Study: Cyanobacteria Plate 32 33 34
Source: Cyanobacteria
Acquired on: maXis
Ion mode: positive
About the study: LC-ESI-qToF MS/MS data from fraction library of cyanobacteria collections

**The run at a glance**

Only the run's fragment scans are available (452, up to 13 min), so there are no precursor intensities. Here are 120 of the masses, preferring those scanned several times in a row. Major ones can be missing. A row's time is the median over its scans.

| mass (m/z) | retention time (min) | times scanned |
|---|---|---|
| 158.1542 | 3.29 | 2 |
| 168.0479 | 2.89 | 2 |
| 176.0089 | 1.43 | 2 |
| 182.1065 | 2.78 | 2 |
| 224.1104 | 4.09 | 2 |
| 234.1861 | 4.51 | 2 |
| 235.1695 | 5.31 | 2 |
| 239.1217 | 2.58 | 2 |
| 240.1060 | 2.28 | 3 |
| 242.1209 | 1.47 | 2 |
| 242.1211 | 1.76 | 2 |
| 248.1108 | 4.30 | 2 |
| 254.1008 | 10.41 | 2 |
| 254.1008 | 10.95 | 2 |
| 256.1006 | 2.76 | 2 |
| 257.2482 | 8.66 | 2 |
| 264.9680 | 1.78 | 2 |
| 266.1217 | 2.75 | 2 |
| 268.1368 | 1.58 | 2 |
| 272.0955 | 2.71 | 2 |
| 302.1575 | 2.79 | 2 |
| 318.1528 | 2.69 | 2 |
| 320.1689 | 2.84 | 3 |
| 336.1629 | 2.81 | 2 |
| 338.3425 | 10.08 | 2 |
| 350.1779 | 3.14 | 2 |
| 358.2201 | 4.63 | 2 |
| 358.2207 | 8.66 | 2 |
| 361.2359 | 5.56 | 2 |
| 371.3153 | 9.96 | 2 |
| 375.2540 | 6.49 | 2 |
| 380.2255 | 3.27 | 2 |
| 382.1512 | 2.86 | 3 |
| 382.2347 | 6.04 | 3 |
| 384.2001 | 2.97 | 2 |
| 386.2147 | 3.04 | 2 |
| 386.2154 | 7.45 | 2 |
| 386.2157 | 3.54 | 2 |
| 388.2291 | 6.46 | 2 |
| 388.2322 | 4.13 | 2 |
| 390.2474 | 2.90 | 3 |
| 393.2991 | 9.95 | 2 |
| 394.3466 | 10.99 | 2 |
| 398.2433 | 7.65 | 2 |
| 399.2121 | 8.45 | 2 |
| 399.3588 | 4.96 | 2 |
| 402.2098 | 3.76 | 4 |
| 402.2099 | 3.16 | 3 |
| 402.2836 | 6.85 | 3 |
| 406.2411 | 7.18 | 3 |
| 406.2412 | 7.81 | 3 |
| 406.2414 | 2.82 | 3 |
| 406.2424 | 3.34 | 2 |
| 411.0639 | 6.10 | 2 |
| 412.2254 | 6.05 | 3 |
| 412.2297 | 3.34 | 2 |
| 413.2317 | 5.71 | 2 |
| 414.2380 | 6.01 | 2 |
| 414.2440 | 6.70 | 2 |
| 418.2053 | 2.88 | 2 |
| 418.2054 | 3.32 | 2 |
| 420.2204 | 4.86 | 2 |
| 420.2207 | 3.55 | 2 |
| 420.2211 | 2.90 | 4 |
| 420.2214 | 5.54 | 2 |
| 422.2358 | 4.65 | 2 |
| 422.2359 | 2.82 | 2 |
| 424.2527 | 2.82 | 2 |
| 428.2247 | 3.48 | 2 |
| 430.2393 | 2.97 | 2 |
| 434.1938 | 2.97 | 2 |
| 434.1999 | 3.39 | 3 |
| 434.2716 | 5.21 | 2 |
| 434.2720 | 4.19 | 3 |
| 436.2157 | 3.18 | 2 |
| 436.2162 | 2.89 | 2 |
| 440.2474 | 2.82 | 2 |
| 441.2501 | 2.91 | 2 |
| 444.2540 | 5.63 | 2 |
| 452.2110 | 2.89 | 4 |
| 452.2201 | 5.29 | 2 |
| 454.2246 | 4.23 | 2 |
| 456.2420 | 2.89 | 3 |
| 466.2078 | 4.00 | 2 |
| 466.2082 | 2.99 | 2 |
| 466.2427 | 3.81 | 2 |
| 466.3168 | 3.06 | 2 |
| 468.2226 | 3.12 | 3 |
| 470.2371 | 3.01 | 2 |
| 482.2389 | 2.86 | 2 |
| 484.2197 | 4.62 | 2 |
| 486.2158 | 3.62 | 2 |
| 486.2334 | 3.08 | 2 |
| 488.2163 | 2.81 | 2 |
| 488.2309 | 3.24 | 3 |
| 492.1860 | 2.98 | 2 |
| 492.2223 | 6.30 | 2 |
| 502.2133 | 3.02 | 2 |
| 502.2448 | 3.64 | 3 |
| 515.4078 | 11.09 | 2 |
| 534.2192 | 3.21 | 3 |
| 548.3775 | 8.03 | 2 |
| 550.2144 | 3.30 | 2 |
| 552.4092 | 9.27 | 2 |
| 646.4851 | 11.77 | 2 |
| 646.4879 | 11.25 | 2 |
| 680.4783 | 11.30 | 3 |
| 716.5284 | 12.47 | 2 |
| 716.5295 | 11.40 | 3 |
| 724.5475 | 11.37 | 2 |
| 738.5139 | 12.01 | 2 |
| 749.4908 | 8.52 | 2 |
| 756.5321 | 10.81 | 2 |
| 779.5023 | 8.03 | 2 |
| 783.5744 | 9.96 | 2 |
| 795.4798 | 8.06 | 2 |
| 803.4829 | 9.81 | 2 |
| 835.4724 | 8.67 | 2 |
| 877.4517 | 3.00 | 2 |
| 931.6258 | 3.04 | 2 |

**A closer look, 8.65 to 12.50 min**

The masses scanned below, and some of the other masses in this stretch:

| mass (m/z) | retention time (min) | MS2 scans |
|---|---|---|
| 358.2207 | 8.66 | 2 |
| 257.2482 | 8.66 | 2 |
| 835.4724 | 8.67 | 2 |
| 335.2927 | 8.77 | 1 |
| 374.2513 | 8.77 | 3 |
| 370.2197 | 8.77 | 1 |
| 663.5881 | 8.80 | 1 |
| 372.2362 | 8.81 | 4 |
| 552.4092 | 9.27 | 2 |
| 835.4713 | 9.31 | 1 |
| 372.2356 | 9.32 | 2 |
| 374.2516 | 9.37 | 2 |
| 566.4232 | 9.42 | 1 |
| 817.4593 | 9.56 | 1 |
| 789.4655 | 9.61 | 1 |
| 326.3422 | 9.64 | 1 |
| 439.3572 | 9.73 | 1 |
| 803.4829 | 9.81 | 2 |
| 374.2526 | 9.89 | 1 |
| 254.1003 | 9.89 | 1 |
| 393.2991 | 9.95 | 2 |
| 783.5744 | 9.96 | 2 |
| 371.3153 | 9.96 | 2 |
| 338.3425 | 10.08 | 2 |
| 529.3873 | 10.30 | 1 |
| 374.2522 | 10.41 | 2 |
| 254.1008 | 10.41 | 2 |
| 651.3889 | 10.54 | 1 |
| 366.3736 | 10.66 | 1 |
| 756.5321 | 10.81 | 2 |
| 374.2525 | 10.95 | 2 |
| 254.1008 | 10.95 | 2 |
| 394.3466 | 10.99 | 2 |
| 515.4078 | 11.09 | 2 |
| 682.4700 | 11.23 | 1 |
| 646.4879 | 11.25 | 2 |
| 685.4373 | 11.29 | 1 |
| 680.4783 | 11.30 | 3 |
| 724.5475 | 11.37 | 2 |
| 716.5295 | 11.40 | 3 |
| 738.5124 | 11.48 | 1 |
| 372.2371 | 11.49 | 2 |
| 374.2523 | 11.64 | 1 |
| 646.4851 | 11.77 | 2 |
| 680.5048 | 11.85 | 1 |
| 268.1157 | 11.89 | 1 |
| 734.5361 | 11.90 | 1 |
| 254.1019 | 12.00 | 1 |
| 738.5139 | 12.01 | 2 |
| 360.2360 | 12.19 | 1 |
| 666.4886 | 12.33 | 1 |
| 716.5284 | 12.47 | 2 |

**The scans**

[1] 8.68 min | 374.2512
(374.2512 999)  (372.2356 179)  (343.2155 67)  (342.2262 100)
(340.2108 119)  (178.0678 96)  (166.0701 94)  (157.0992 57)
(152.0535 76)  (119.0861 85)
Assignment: C23H36NOS+; most likely C23H35NOS as [M+H]+. No structure assigned.

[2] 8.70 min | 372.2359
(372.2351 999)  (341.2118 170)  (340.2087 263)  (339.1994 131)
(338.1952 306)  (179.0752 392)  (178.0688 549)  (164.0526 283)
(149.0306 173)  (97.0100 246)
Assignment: Best ion formula, uncertain: C23H34NOS+. (p = 0.57).
Possible structures for C23H33NOS [M+H]+ (probability):
C=CCC(CCC(C)=CC=CCCC=Cc1csc(C2CC2C)n1)OC 20%
C=CCC(CCC(C)=CC=CCCC=Cc1nc(C2CC2C)cs1)OC 5%
none of these 75%
Peaks:
97.0100 = C5H5S+
164.0526 = C9H10NS+
179.0752 = C10H13NS+•
338.1952 = C22H28NS+
340.2087 = C22H30NS+ loss of CH4O
372.2351 = C23H34NOS+ (precursor)

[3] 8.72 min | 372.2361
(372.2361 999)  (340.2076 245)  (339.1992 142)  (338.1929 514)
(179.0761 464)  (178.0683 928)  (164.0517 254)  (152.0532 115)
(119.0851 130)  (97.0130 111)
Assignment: Best ion formula, uncertain: C23H34NOS+. (p = 0.64).
Possible structures for C23H33NOS [M+H]+ (probability):
C=CCC(CCC(C)=CC=CCCC=Cc1csc(C2CC2C)n1)OC 33%
C=CCC(CCC(C)=CC=CCCC=Cc1nc(C2CC2C)cs1)OC 11%
none of these 56%
Peaks:
119.0851 = C9H11+
164.0517 = C9H10NS+
179.0761 = C10H13NS+•
338.1929 = C22H28NS+
340.2076 = C22H30NS+ loss of CH4O
372.2361 = C23H34NOS+ (precursor)

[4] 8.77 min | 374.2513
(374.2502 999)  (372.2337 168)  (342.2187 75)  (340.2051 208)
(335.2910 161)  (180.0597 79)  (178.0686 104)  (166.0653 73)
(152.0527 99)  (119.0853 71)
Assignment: C23H36NOS+; most likely C23H35NOS as [M+H]+. No structure assigned.

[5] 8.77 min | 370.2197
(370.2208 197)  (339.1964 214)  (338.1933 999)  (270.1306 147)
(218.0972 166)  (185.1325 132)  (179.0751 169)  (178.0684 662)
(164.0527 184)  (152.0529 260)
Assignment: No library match. No confident formula. Neutral losses: CH4O to 338.1933.

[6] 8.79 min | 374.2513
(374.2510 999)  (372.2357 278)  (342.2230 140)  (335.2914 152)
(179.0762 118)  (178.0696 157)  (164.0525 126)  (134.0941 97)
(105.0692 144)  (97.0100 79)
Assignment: C23H36NOS+; most likely C23H35NOS as [M+H]+. No structure assigned.

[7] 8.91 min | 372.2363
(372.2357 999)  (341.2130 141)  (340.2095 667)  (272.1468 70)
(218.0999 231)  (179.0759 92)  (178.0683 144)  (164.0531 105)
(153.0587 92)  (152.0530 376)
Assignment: C23H34NOS+; most likely C23H33NOS as [M+H]+. No structure assigned. (p = 0.81). Class: Azoles.
Possible structures for C23H33NOS [M+H]+ (probability):
C=CCC(CCC(C)=CC=CCCC=Cc1csc(C2CC2C)n1)OC 44%
C=CCC(CCC(C)=CC=CCCC=Cc1nc(C2CC2C)cs1)OC 10%
none of these 46%
Peaks:
164.0531 = C9H10NS+
179.0759 = C10H13NS+•
218.0999 = C13H16NS+
272.1468 = C17H22NS+
340.2095 = C22H30NS+ loss of CH4O
372.2357 = C23H34NOS+ (precursor)

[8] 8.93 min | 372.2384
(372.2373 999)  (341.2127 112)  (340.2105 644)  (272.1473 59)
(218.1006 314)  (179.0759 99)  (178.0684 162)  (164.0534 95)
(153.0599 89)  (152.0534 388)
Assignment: C23H34NOS+; most likely C23H33NOS as [M+H]+. No structure assigned. (p = 0.81). Class: Azoles.
Possible structures for C23H33NOS [M+H]+ (probability):
C=CCC(CCC(C)=CC=CCCC=Cc1csc(C2CC2C)n1)OC 44%
C=CCC(CCC(C)=CC=CCCC=Cc1nc(C2CC2C)cs1)OC 10%
none of these 46%
Peaks:
164.0534 = C9H10NS+
179.0759 = C10H13NS+•
218.1006 = C13H16NS+
272.1473 = C17H22NS+
340.2105 = C22H30NS+ loss of CH4O
372.2373 = C23H34NOS+ (precursor)

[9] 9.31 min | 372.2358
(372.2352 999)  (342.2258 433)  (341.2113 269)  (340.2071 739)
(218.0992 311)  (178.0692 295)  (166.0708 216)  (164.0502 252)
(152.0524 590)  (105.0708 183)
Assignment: C23H34NOS+; most likely C23H33NOS as [M+H]+. No structure assigned. (p = 0.75).
Possible structures for C23H33NOS [M+H]+ (probability):
C=CCC(CCC(C)=CC=CCCC=Cc1csc(C2CC2C)n1)OC 44%
C=CCC(CCC(C)=CC=CCCC=Cc1nc(C2CC2C)cs1)OC 10%
none of these 46%
Peaks:
105.0708 = C8H9+
218.0992 = C13H16NS+
340.2071 = C22H30NS+ loss of CH4O
342.2258 = C22H32NS+ loss of CH2O
372.2352 = C23H34NOS+ (precursor)

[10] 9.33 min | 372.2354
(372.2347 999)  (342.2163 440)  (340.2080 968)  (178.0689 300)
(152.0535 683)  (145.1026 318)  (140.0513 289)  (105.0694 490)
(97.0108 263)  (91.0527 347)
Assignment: C23H34NOS+; most likely C23H33NOS as [M+H]+. No structure assigned. A better scan would help confirm this. (p = 0.75).
Possible structures for C23H33NOS [M+H]+ (probability):
C=CCC(CCC(C)=CC=CCCC=Cc1csc(C2CC2C)n1)OC 31%
C=CCC(CCC(C)=CC=CCCC=Cc1nc(C2CC2C)cs1)OC 7%
none of these 62%
Peaks:
97.0108 = C5H5S+
105.0694 = C8H9+
340.2080 = C22H30NS+ loss of CH4O
372.2347 = C23H34NOS+ (precursor)

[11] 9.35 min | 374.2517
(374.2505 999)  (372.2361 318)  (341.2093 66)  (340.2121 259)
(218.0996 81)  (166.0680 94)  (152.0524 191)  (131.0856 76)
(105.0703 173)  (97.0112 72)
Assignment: Ion formula C23H36NOS+; adduct and structure open.

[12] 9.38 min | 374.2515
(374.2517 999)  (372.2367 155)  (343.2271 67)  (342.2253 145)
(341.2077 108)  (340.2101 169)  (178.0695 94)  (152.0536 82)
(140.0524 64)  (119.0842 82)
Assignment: C23H36NOS+; most likely C23H35NOS as [M+H]+. No structure assigned. (p = 0.89).
Possible structures for C23H35NOS [M+H]+ (probability):
Curacin A, C=CCC(CCC(C)=CC=CCCC=CC1CSC(C2CC2C)=N1)OC 47%
C=CCC(CCC(C)=CC=CCCC=Cc1csc(C(C)(C)C)n1)OC 12%
C=CCCC1=NC(C=CCCC=CC=C(C)CCC(CC=C)OC)CS1 9%
CCCC(CCC(C)=CC=CCCC=Cc1csc(C2CC2C)n1)OC 7%
none of these 25%
Peaks:
340.2101 = C22H30NS+
342.2253 = C22H32NS+ loss of CH4O
374.2517 = C23H36NOS+ (precursor)

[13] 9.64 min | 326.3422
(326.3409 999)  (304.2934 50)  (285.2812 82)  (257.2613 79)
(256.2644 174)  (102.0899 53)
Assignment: [M+H]+ of C21H43NO; probably amylamine-C16:0, CCCCCCCCCCCCCCCC(=O)NCCCCC or a near isomer.

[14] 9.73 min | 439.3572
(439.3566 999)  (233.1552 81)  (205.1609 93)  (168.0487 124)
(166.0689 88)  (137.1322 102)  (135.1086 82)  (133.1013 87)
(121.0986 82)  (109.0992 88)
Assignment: Ion formula C30H47O2+; adduct and structure open.

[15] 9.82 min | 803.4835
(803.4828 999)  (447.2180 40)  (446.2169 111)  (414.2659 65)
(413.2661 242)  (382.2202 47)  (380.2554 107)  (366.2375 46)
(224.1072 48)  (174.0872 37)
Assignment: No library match. No confident formula.

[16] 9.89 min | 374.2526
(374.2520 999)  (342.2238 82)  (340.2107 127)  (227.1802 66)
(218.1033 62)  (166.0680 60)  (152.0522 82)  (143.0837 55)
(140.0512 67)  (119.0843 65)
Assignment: C23H36NOS+; most likely C23H35NOS as [M+H]+. No structure assigned. (p = 0.89).
Possible structures for C23H35NOS [M+H]+ (probability):
Curacin A, C=CCC(CCC(C)=CC=CCCC=CC1CSC(C2CC2C)=N1)OC 47%
C=CCCC1=NC(C=CCCC=CC=C(C)CCC(CC=C)OC)CS1 11%
C=CCC(CCC(C)=CC=CCCC=Cc1csc(C(C)(C)C)n1)OC 11%
CCCC(CCC(C)=CC=CCCC=Cc1csc(C2CC2C)n1)OC 7%
none of these 24%
Peaks:
227.1802 = C17H23+
340.2107 = C22H30NS+
342.2238 = C22H32NS+ loss of CH4O
374.2520 = C23H36NOS+ (precursor)

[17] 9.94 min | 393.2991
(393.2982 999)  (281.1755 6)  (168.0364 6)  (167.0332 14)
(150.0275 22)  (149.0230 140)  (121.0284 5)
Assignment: C22H42NaO4+; most likely C22H42O4 as [M+Na]+. No structure assigned.

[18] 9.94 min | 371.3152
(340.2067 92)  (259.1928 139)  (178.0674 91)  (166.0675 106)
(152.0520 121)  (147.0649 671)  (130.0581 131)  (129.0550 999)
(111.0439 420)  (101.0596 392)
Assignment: Elutes with scan 17, and together they fit one molecule, C22H42O4, as [M+Na]+ there and [M+H]+ here. Likely Di(2-ethylhexyl) adipate, CCCCC(CC)COC(=O)CCCCC(=O)OCC(CC)CCCC (C22H42O4, [M+H]+). (p = 0.81). Class: Fatty Acyls. A better scan would help confirm this.
Possible structures for C22H42O4 [M+H]+ (probability):
Di(2-ethylhexyl) adipate, CCCCC(CC)COC(=O)CCCCC(=O)OCC(CC)CCCC 81%
none of these 19%
Peaks:
101.0596 = C5H9O2+
111.0439 = C6H7O2+
129.0550 = C6H9O3+
147.0649 = C6H11O4+

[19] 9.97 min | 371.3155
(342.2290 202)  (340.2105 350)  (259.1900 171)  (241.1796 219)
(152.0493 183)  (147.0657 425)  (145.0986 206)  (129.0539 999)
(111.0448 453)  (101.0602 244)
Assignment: Comes out with scan 17, and together they fit one molecule, C22H42O4, as [M+Na]+ there and [M+H]+ here. The ion is then C22H43O4+.
Peaks:
101.0602 = C5H9O2+
111.0448 = C6H7O2+
129.0539 = C6H9O3+
147.0657 = C6H11O4+
241.1796 = C14H25O3+
259.1900 = C14H27O4+

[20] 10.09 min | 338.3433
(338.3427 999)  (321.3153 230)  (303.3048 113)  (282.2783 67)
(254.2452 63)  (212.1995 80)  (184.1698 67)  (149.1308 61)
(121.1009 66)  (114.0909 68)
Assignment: Tentatively the lipid FA 22:1 amide (C22H43NO, [M+H]+). (p = 0.59).
Peaks:
114.0909 = C6H12NO+
121.1009 = C9H13+
184.1698 = C11H22NO+
212.1995 = C13H26NO+
282.2783 = C18H36NO+ loss of C4H8
303.3048 = C22H39+ loss of H2O + NH3
321.3153 = C22H41O+ loss of NH3
338.3427 = C22H44NO+ (precursor)

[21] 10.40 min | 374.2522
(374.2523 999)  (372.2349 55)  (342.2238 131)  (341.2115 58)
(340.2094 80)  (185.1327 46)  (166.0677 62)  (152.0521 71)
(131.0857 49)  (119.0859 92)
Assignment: C23H36NOS+; most likely C23H35NOS as [M+H]+. No structure assigned. (p = 0.92).
Possible structures for C23H35NOS [M+H]+ (probability):
Curacin A, C=CCC(CCC(C)=CC=CCCC=CC1CSC(C2CC2C)=N1)OC 47%
C=CCC(CCC(C)=CC=CCCC=Cc1csc(C(C)(C)C)n1)OC 12%
CCCC(CCC(C)=CC=CCCC=Cc1csc(C2CC2C)n1)OC 10%
C=CCCC1=NC(C=CCCC=CC=C(C)CCC(CC=C)OC)CS1 9%
none of these 22%
Peaks:
119.0859 = C9H11+
131.0857 = C10H11+
185.1327 = C14H17+
340.2094 = C22H30NS+
342.2238 = C22H32NS+ loss of CH4O
374.2523 = C23H36NOS+ (precursor)

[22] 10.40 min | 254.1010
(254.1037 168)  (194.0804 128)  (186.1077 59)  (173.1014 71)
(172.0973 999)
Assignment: C10H17NNaO5+; most likely C10H17NO5 as [M+Na]+. No structure assigned. (p = 0.91). Class: Carboxylic acids and derivatives.
Possible structures for C10H17NO5 [M+Na]+ (probability):
2-[acetyl(2-acetyloxyethyl)amino]ethyl acetate, CC(=O)OCCN(CCOC(C)=O)C(C)=O 42%
(2-acetamido-3-acetyloxybutyl) acetate, CC(=O)NC(COC(C)=O)C(C)OC(C)=O 4%
CC(=O)OCC(COC(C)=O)N(C)C(C)=O (in silico) 3%
none of these 51%
Peaks:
172.0973 = C8H14NO3+ loss of C2H3NaO2
194.0804 = C10H12NO3+

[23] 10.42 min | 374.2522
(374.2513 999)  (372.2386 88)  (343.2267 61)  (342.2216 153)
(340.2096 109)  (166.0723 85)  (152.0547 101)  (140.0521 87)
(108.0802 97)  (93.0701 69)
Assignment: C23H36NOS+; most likely C23H35NOS as [M+H]+. No structure assigned.

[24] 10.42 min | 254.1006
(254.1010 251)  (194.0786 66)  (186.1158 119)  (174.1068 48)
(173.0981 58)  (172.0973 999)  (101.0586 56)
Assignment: C10H17NNaO5+; most likely C10H17NO5 as [M+Na]+. No structure assigned. (p = 0.91). Class: Carboxylic acids and derivatives.
Possible structures for C10H17NO5 [M+Na]+ (probability):
2-[acetyl(2-acetyloxyethyl)amino]ethyl acetate, CC(=O)OCCN(CCOC(C)=O)C(C)=O 42%
(2-acetamido-3-acetyloxybutyl) acetate, CC(=O)NC(COC(C)=O)C(C)OC(C)=O 4%
CC(=O)OCC(COC(C)=O)N(C)C(C)=O (in silico) 3%
none of these 51%
Peaks:
101.0586 = C5H9O2+
172.0973 = C8H14NO3+ loss of C2H3NaO2
194.0786 = C8H13NNaO3+ loss of C2H4O2
254.1010 = C10H17NNaO5+ (precursor)

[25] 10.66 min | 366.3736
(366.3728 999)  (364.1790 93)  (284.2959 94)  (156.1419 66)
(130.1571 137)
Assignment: Best ion formula, uncertain: C24H48NO+.

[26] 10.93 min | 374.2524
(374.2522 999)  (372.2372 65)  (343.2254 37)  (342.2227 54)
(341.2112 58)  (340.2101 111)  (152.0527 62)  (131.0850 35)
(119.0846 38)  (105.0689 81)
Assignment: C23H36NOS+; most likely C23H35NOS as [M+H]+. No structure assigned. (p = 0.89).
Possible structures for C23H35NOS [M+H]+ (probability):
Curacin A, C=CCC(CCC(C)=CC=CCCC=CC1CSC(C2CC2C)=N1)OC 47%
CCCC(CCC(C)=CC=CCCC=Cc1csc(C2CC2C)n1)OC 11%
C=CCC(CCC(C)=CC=CCCC=Cc1csc(C(C)(C)C)n1)OC 9%
C=CCCC1=NC(C=CCCC=CC=C(C)CCC(CC=C)OC)CS1 9%
none of these 24%
Peaks:
105.0689 = C8H9+
119.0846 = C9H11+
131.0850 = C10H11+
340.2101 = C22H30NS+
342.2227 = C22H32NS+ loss of CH4O
374.2522 = C23H36NOS+ (precursor)

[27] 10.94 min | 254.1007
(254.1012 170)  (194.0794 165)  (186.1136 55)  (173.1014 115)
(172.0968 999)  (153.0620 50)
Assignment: C10H17NNaO5+; most likely C10H17NO5 as [M+Na]+. No structure assigned. (p = 0.91). Class: Carboxylic acids and derivatives.
Possible structures for C10H17NO5 [M+Na]+ (probability):
2-[acetyl(2-acetyloxyethyl)amino]ethyl acetate, CC(=O)OCCN(CCOC(C)=O)C(C)=O 42%
(2-acetamido-3-acetyloxybutyl) acetate, CC(=O)NC(COC(C)=O)C(C)OC(C)=O 4%
CC(=O)OCC(COC(C)=O)N(C)C(C)=O (in silico) 3%
none of these 51%
Peaks:
172.0968 = C8H14NO3+ loss of C2H3NaO2
186.1136 = C9H16NO3+ loss of CHNaO2
194.0794 = C8H13NNaO3+ loss of C2H4O2
254.1012 = C10H17NNaO5+ (precursor)

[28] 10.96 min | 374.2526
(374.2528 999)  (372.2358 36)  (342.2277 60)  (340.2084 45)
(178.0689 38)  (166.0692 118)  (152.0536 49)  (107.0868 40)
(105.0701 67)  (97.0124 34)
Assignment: C23H36NOS+; most likely C23H35NOS as [M+H]+. No structure assigned.

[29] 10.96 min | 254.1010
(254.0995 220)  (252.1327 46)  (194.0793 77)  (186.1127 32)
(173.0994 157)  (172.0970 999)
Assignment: C10H17NNaO5+; most likely C10H17NO5 as [M+Na]+. No structure assigned. (p = 0.91). Class: Carboxylic acids and derivatives.
Possible structures for C10H17NO5 [M+Na]+ (probability):
2-[acetyl(2-acetyloxyethyl)amino]ethyl acetate, CC(=O)OCCN(CCOC(C)=O)C(C)=O 42%
(2-acetamido-3-acetyloxybutyl) acetate, CC(=O)NC(COC(C)=O)C(C)OC(C)=O 4%
CC(=O)OCC(COC(C)=O)N(C)C(C)=O (in silico) 3%
none of these 51%
Peaks:
172.0970 = C8H14NO3+ loss of C2H3NaO2
194.0793 = C8H13NNaO3+ loss of C2H4O2
254.0995 = C10H17NNaO5+ (precursor)

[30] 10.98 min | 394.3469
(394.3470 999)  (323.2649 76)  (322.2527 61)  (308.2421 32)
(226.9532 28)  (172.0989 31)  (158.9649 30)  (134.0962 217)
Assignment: Likely DODPA, CC(C)(C)CC(C)(C)c1ccc(Nc2ccc(C(C)(C)CC(C)(C)C)cc2)cc1 (C28H43N, [M+H]+). (p = 0.75). Class: Benzene and substituted derivatives. A better scan would help confirm this.
Possible structures for C28H43N [M+H]+ (probability):
DODPA, CC(C)(C)CC(C)(C)c1ccc(Nc2ccc(C(C)(C)CC(C)(C)C)cc2)cc1 75%
CCC(C)CC(C)(C)c1ccc(Nc2ccc(C(C)(C)CC(C)(C)C)cc2)cc1 4%
none of these 21%
Peaks:
134.0962 = C9H12N+
322.2527 = C23H32N+ loss of C5H12
394.3470 = C28H44N+ (precursor)

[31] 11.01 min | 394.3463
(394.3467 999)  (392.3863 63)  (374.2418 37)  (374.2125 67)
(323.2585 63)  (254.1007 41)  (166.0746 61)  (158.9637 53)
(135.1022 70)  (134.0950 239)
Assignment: Ion formula C28H44N+; adduct and structure open. A better scan would help confirm this.

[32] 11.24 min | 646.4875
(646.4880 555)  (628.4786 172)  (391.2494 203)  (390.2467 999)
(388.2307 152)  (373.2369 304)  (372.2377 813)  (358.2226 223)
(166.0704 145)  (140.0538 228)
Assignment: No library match. No confident formula. Neutral losses: H2O to 628.4786.

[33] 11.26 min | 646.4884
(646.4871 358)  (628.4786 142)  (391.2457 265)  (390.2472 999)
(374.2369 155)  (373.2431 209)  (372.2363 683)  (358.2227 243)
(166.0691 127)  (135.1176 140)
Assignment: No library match. No confident formula. Neutral losses: H2O to 628.4786. Low-mass fragments fit 135.1176 C10H15+.

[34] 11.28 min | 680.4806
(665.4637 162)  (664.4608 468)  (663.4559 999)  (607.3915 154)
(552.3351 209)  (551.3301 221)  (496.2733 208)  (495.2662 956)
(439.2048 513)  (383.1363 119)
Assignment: Likely Tris(2,4-di-tert-butylphenyl)phosphate, CC(C)(C)c1ccc(OP(=O)(Oc2ccc(C(C)(C)C)cc2C(C)(C)C)Oc2ccc(C(C)(C)C)cc2C(C)(C)C)c(C(C)(C)C)c1 (C42H63O4P, [M+NH4]+). (p = 0.83). Class: Organic phosphoric acids and derivatives.
Possible structures for C42H63O4P [M+NH4]+ (probability):
Tris(2,4-di-tert-butylphenyl)phosphate, CC(C)(C)c1ccc(OP(=O)(Oc2ccc(C(C)(C)C)cc2C(C)(C)C)Oc2ccc(C(C)(C)C)cc2C(C)(C)C)c(C(C)(C)C)c1 83%
none of these 17%
Peaks:
439.2048 = C26H32O4P+
495.2662 = C30H40O4P+
496.2733 = C30H41O4P+•
551.3301 = C34H48O4P+
552.3351 = C34H49O4P+•
607.3915 = C38H56O4P+ loss of C4H11N
663.4559 = C42H64O4P+ loss of NH3

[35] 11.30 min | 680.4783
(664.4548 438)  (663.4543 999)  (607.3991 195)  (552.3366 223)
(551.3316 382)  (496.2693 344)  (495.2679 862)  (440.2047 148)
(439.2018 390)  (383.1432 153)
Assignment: Likely Tris(2,4-di-tert-butylphenyl)phosphate, CC(C)(C)c1ccc(OP(=O)(Oc2ccc(C(C)(C)C)cc2C(C)(C)C)Oc2ccc(C(C)(C)C)cc2C(C)(C)C)c(C(C)(C)C)c1 (C42H63O4P, [M+NH4]+). (p = 0.84). Class: Organic phosphoric acids and derivatives.
Possible structures for C42H63O4P [M+NH4]+ (probability):
Tris(2,4-di-tert-butylphenyl)phosphate, CC(C)(C)c1ccc(OP(=O)(Oc2ccc(C(C)(C)C)cc2C(C)(C)C)Oc2ccc(C(C)(C)C)cc2C(C)(C)C)c(C(C)(C)C)c1 84%
none of these 16%
Peaks:
439.2018 = C26H32O4P+
495.2679 = C30H40O4P+
551.3316 = C34H48O4P+
552.3366 = C34H49O4P+•
663.4543 = C42H64O4P+ loss of NH3

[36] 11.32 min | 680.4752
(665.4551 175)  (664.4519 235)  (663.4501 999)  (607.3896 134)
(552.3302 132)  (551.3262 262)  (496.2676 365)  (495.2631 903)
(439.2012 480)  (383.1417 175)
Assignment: Likely Tris(2,4-di-tert-butylphenyl)phosphate, CC(C)(C)c1ccc(OP(=O)(Oc2ccc(C(C)(C)C)cc2C(C)(C)C)Oc2ccc(C(C)(C)C)cc2C(C)(C)C)c(C(C)(C)C)c1 (C42H63O4P, [M+NH4]+). (p = 0.83). Class: Organic phosphoric acids and derivatives.
Possible structures for C42H63O4P [M+NH4]+ (probability):
Tris(2,4-di-tert-butylphenyl)phosphate, CC(C)(C)c1ccc(OP(=O)(Oc2ccc(C(C)(C)C)cc2C(C)(C)C)Oc2ccc(C(C)(C)C)cc2C(C)(C)C)c(C(C)(C)C)c1 83%
none of these 17%
Peaks:
383.1417 = C22H24O4P+
439.2012 = C26H32O4P+
495.2631 = C30H40O4P+
551.3262 = C34H48O4P+
607.3896 = C38H56O4P+ loss of C4H11N
663.4501 = C42H64O4P+ loss of NH3

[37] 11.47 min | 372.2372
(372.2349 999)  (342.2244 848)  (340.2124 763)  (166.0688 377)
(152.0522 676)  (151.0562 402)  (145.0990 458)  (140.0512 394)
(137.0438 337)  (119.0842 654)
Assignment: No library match. No confident formula. Neutral losses: CH2O to 342.2244.

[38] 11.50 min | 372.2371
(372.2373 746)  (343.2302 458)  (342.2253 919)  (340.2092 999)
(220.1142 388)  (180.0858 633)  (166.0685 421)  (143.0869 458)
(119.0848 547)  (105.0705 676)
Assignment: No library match. No confident formula. Neutral losses: CH2O to 342.2253, CH4O to 340.2092. Low-mass fragments fit 119.0848 C9H11+, 105.0705 C8H9+.

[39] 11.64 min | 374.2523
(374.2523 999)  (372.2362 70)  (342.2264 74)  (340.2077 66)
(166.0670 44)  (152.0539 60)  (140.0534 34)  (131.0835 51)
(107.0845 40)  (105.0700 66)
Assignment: C23H36NOS+; most likely C23H35NOS as [M+H]+. No structure assigned.

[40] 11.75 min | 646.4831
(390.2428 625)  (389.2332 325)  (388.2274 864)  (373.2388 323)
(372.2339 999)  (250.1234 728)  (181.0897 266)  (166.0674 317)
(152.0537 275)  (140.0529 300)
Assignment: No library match. No confident formula.

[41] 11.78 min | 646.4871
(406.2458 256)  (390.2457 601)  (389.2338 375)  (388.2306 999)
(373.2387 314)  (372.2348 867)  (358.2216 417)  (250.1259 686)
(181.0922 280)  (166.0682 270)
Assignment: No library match. No confident formula.

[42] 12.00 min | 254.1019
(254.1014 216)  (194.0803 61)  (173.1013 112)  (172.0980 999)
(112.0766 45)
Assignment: Best ion formula, uncertain: C10H17NNaO5+. A better scan would help confirm this.

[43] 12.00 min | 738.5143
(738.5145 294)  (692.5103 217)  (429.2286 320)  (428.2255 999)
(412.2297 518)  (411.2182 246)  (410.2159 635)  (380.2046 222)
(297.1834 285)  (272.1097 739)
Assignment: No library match. No confident formula. Neutral losses: CH2O2 to 692.5103.

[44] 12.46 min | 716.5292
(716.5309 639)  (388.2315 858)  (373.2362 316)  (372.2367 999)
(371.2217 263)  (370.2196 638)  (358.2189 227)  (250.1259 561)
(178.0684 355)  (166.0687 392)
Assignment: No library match. No confident formula.

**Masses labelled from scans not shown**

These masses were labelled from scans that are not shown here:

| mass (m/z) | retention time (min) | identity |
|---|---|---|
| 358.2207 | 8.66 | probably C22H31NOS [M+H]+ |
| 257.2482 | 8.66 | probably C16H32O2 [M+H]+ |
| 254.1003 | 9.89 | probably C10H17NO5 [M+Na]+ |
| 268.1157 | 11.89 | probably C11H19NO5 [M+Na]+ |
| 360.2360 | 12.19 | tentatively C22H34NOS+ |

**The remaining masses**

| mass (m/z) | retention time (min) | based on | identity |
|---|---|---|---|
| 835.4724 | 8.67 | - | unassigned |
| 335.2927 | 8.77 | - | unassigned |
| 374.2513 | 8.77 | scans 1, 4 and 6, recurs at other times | probably C23H35NOS [M+H]+ (perhaps background, or a peak's tail) |
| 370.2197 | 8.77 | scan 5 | unassigned |
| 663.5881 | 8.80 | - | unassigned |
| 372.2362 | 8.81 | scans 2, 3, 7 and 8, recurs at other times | probably C23H33NOS [M+H]+ (perhaps background, or a peak's tail) |
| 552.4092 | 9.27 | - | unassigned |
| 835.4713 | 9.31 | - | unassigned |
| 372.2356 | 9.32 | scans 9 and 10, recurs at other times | probably C23H33NOS [M+H]+ (perhaps background, or a peak's tail) |
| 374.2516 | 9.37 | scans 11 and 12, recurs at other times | probably C23H35NOS [M+H]+ (perhaps background, or a peak's tail) |
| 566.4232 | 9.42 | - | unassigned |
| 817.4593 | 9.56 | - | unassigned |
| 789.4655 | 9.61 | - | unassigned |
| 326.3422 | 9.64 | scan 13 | likely amylamine-C16:0 or an isomer, C21H43NO [M+H]+, usually a lab contaminant |
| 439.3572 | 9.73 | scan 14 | probably C30H47O2+ |
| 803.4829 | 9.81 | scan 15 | unassigned |
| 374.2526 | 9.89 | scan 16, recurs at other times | probably C23H35NOS [M+H]+ (perhaps background, or a peak's tail) |
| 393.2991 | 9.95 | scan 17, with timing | probably [M+Na]+ of the molecule that gives 371.3153 (likely Di(2-ethylhexyl) adipate), usually a lab contaminant |
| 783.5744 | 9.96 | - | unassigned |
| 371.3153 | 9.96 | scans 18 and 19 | likely Di(2-ethylhexyl) adipate, C22H42O4 [M+H]+, usually a lab contaminant |
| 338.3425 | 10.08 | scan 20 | tentatively FA 22:1 amide, C22H43NO [M+H]+, usually a lab contaminant |
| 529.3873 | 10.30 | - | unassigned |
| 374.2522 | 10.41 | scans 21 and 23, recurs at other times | probably C23H35NOS [M+H]+ (perhaps background, or a peak's tail) |
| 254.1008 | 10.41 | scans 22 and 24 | probably C10H17NO5 [M+Na]+ |
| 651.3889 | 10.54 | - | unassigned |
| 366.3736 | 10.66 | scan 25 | tentatively C24H48NO+ |
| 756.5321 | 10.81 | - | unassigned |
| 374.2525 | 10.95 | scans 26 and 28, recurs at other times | probably C23H35NOS [M+H]+ (perhaps background, or a peak's tail) |
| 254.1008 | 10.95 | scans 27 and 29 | probably C10H17NO5 [M+Na]+ |
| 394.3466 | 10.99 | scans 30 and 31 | likely DODPA, C28H43N [M+H]+, usually a lab contaminant |
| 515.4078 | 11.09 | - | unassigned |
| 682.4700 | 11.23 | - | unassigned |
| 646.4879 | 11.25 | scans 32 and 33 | unassigned |
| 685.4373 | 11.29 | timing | probably [M+Na]+ of the molecule that gives 680.4783 (likely Tris(2,4-di-tert-butylphenyl)phosphate), usually a lab contaminant |
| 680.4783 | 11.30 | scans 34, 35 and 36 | likely Tris(2,4-di-tert-butylphenyl)phosphate, C42H63O4P [M+NH4]+, usually a lab contaminant |
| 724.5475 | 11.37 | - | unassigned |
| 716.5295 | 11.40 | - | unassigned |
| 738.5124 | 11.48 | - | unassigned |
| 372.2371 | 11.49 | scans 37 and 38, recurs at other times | unassigned (perhaps background, or a peak's tail) |
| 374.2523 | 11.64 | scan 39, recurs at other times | probably C23H35NOS [M+H]+ (perhaps background, or a peak's tail) |
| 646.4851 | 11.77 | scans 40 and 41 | unassigned |
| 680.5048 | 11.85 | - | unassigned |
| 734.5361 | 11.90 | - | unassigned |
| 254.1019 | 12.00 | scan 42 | tentatively C10H17NNaO5+ |
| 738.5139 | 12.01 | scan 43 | unassigned |
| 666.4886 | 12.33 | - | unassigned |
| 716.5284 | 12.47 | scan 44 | unassigned |

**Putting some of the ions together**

- At 9.96 min, 2 masses probably come from one molecule, likely Di(2-ethylhexyl) adipate (C22H42O4), usually a lab contaminant: 371.3153 [M+H]+ and 393.2991 [M+Na]+.
- At 11.30 min, 2 masses probably come from one molecule, likely Tris(2,4-di-tert-butylphenyl)phosphate (C42H63O4P), usually a lab contaminant: 680.4783 [M+NH4]+ and 685.4373 [M+Na]+.